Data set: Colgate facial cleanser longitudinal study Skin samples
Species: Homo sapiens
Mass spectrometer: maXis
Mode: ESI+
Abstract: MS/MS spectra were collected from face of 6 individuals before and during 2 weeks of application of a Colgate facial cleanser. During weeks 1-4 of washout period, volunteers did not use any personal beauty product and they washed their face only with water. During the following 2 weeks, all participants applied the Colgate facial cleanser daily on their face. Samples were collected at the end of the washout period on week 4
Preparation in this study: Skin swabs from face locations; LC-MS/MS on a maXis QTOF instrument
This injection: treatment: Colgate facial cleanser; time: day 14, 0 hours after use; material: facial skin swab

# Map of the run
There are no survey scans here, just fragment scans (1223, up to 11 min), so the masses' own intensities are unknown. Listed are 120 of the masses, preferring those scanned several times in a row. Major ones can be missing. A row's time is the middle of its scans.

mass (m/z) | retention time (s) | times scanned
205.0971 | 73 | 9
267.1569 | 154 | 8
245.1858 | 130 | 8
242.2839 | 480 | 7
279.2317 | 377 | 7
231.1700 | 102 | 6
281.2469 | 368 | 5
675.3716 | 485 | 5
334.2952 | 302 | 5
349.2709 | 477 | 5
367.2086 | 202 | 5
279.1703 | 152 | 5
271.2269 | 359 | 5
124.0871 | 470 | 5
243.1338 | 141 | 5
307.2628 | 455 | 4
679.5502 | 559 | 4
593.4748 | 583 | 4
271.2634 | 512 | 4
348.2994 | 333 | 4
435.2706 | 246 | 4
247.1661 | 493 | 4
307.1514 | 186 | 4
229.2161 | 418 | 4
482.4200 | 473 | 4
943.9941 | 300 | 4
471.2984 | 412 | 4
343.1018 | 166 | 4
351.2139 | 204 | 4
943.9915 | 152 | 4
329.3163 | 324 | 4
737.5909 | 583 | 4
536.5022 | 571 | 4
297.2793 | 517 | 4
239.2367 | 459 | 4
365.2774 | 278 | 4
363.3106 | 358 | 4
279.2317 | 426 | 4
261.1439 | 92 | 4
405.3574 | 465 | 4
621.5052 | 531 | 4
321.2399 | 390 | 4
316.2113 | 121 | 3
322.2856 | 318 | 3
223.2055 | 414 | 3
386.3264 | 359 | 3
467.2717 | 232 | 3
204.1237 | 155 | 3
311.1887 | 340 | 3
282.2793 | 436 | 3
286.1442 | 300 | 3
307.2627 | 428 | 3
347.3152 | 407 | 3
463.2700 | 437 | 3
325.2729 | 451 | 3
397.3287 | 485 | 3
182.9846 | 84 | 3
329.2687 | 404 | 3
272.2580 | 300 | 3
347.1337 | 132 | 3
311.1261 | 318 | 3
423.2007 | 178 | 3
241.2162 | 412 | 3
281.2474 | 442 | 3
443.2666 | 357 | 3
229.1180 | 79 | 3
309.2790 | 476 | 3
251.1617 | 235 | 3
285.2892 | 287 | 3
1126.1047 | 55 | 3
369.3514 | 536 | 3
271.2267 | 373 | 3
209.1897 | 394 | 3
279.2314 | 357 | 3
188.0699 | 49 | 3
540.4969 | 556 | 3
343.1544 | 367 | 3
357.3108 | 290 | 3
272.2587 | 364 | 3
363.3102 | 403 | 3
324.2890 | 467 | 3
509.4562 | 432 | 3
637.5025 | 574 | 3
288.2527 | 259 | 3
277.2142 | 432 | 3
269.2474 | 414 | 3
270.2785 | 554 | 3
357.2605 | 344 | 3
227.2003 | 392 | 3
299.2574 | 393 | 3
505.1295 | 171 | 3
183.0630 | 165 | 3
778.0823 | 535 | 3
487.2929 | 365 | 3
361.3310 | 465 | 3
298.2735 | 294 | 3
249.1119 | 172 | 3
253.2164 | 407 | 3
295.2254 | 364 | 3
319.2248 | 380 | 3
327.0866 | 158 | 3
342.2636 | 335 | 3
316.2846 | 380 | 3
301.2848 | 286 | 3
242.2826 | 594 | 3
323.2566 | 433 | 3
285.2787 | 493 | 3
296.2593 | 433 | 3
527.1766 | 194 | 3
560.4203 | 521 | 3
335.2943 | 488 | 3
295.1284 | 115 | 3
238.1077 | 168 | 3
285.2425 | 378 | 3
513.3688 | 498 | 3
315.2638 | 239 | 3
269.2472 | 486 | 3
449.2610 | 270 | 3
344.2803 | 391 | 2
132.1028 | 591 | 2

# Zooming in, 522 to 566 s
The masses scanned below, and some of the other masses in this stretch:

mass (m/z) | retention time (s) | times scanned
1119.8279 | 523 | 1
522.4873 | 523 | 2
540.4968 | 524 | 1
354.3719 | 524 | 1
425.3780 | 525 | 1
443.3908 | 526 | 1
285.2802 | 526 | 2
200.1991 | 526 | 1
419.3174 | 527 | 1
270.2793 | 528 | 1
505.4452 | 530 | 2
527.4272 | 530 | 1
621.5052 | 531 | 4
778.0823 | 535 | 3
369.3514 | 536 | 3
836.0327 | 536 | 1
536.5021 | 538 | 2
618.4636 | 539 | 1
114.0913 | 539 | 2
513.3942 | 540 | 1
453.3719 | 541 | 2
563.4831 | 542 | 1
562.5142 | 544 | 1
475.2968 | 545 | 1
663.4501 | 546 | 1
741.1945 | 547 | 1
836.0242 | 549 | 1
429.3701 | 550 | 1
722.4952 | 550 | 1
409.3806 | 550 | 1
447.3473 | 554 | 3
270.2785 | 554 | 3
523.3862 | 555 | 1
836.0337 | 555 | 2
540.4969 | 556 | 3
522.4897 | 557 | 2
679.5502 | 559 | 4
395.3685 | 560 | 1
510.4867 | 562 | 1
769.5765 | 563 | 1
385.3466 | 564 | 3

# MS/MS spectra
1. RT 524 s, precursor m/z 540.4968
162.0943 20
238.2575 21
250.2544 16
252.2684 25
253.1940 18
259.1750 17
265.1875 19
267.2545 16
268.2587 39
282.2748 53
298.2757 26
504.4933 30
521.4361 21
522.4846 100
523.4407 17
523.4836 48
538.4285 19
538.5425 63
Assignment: Losses from the precursor: H2O to 522.4846. The ion is C33H66NO4+. Much of the strong signal is not assigned to this ion.

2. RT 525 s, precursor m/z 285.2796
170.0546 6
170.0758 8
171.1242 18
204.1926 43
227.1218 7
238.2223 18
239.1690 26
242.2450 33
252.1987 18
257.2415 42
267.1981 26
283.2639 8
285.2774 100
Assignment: The ion is C18H37O2+. A better scan would help confirm this.

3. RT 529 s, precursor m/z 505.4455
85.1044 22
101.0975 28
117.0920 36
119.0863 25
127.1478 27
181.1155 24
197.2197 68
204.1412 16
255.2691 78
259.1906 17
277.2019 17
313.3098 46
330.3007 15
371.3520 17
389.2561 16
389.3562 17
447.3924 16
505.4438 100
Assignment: Tentative composition C29H61O6+. A better scan would help confirm this.

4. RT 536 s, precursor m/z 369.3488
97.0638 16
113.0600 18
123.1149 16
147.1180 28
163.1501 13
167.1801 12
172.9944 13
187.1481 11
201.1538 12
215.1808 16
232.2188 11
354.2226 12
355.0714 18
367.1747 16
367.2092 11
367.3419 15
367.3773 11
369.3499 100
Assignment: Tentative composition C27H45+. A better scan would help confirm this.

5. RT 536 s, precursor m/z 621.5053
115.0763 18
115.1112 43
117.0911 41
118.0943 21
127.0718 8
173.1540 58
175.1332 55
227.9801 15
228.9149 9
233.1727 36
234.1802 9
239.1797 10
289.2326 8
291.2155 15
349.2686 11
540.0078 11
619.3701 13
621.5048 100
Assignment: Fragments with one fitting formula: 115.0763 C6H11O2+.

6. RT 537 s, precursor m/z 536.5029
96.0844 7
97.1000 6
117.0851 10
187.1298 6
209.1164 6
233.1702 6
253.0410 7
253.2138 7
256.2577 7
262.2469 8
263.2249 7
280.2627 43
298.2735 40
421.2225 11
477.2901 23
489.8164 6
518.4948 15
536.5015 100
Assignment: Losses from the precursor: H2O to 518.4948. The ion is C34H66NO3+. Confidence 0.97.

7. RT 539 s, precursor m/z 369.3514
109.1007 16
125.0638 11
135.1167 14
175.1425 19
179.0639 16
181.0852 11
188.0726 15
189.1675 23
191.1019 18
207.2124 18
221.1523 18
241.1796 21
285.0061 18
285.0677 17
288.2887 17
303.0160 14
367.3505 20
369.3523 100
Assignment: Tentative composition C27H45+. A better scan would help confirm this.

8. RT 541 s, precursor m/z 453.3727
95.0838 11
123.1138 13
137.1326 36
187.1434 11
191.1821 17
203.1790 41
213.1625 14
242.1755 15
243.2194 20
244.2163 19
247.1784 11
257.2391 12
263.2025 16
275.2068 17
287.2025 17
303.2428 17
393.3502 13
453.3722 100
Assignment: Losses from the precursor: C2H4O2 to 393.3502. Likely formula C31H48O2 ([M+H]+, ion C31H49O2+).

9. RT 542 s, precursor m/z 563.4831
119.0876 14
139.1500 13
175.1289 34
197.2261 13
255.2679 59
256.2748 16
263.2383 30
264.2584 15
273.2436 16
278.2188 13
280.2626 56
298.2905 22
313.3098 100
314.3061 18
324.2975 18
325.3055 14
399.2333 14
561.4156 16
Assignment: Tentative composition C32H67O7+. A better scan would help confirm this.

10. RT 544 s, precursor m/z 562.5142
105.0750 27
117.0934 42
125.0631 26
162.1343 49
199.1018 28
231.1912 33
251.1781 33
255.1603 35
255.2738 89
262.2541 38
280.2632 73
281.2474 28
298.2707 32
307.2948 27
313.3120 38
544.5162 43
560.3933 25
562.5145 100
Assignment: Tentative composition C36H68NO3+. A better scan would help confirm this. Much of the strong signal is not assigned to this ion.

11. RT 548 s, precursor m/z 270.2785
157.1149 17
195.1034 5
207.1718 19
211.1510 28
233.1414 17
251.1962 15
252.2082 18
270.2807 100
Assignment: Tentative composition C17H36NO+. A better scan would help confirm this.

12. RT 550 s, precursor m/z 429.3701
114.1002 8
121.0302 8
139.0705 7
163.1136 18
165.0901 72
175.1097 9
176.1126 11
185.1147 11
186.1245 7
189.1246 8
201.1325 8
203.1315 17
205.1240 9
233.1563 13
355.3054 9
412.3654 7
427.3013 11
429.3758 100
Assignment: Tentative composition C29H49O2+.

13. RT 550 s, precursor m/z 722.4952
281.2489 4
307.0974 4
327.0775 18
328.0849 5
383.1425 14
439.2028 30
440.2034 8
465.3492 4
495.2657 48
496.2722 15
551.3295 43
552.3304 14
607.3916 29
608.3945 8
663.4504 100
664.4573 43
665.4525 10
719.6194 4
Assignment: Tentative composition C44H69NO5P+. Confidence 0.58.

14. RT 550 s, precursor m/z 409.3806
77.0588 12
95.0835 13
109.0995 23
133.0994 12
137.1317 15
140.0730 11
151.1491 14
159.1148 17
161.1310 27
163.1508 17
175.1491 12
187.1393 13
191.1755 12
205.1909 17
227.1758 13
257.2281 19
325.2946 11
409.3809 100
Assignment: Tentative composition C30H49+. A better scan would help confirm this. Much of the strong signal is not assigned to this ion.

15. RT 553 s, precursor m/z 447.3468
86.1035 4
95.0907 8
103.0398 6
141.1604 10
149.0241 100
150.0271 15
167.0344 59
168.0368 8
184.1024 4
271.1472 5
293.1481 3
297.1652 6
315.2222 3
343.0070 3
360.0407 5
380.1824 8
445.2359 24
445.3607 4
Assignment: Likely formula C28H46O4 ([M+H]+, ion C28H47O4+). A better scan would help confirm this. Confidence 0.82.

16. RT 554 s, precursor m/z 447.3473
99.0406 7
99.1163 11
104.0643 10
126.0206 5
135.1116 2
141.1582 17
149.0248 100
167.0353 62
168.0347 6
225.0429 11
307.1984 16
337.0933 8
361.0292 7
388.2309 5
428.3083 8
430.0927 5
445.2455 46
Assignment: The ion is C28H47O4+. A better scan would help confirm this.

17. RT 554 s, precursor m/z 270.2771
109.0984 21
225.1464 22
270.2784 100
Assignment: Tentative composition C17H36NO+. A better scan would help confirm this.

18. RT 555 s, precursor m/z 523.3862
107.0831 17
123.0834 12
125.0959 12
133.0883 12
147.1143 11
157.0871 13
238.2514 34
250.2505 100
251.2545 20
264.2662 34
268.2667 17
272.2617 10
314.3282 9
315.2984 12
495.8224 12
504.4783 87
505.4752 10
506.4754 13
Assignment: A weak lead: CerP 26:1;O2, C26H52NO6P, [M+NH4]+. Confidence 0.58.

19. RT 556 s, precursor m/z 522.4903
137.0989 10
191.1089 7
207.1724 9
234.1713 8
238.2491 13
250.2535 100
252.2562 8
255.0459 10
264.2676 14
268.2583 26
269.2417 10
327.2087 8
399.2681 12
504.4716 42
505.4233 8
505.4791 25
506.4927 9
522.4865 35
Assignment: The ion is C33H64NO3+. A better scan would help confirm this.

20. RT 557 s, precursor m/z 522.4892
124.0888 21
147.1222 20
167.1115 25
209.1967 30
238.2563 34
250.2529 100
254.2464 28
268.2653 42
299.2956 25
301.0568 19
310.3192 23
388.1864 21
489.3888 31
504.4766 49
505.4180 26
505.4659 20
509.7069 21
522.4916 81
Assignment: Losses from the precursor: NH3 to 505.4659, H2O to 504.4766. Likely the lipid Cer 33:2;O2 (C33H63NO3, [M+H]+).

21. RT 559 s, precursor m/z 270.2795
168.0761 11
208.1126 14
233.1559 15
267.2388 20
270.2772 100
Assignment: Tentative composition C17H36NO+. A better scan would help confirm this.

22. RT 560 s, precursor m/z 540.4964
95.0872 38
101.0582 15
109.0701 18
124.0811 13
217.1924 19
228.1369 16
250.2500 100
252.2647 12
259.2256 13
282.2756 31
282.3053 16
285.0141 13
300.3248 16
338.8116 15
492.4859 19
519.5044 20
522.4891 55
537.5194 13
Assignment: Losses from the precursor: H2O to 522.4891. The ion is C33H66NO4+. Much of the strong signal is not assigned to this ion.

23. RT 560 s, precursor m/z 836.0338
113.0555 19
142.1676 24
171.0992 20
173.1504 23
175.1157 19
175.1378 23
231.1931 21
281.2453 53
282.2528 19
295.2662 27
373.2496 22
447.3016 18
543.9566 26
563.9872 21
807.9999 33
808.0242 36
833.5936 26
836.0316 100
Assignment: Losses from the precursor: C2H4 to 807.9999.

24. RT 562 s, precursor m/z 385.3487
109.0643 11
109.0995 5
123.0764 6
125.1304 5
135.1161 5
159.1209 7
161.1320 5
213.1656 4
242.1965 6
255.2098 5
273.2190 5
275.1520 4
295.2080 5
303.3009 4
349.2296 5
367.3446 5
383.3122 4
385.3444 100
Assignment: Tentative composition C27H45O+. A better scan would help confirm this.

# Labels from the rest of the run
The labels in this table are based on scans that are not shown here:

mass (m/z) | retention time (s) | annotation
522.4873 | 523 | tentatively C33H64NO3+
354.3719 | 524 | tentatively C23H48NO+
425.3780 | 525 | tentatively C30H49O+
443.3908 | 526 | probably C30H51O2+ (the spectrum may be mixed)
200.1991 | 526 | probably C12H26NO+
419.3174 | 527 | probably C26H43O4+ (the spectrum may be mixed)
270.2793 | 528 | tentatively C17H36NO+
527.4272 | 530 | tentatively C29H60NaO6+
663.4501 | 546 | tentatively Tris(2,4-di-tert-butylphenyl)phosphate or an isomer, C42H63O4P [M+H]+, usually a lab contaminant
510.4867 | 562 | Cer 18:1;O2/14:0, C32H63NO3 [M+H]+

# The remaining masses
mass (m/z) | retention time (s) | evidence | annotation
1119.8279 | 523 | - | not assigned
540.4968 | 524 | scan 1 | probably C33H66NO4+ (the spectrum may be mixed)
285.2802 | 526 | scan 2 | probably C18H37O2+
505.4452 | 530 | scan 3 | tentatively C29H61O6+
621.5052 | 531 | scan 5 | not assigned
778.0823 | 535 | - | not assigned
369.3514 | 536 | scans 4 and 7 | tentatively C27H45+
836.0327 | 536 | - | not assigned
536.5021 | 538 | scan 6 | C34H66NO3+
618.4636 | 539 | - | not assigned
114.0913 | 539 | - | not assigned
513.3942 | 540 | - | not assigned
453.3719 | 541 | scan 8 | probably C31H48O2 [M+H]+
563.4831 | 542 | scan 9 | tentatively C32H67O7+
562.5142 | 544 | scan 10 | tentatively C36H68NO3+ (the spectrum may be mixed)
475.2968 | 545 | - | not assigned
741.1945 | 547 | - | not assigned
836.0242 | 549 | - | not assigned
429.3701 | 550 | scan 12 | tentatively C29H49O2+
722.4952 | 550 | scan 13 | tentatively C44H69NO5P+
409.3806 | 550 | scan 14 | tentatively C30H49+ (the spectrum may be mixed)
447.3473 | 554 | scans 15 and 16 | probably C28H46O4 [M+H]+
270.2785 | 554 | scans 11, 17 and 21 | tentatively C17H36NO+
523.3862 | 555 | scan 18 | tentatively CerP 26:1;O2, C26H52NO6P [M+NH4]+, often an added standard
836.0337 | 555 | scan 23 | not assigned
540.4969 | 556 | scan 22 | probably C33H66NO4+ (the spectrum may be mixed)
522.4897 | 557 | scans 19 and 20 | likely Cer 33:2;O2, C33H63NO3 [M+H]+
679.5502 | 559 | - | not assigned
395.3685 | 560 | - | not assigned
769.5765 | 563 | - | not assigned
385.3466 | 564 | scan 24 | tentatively C27H45O+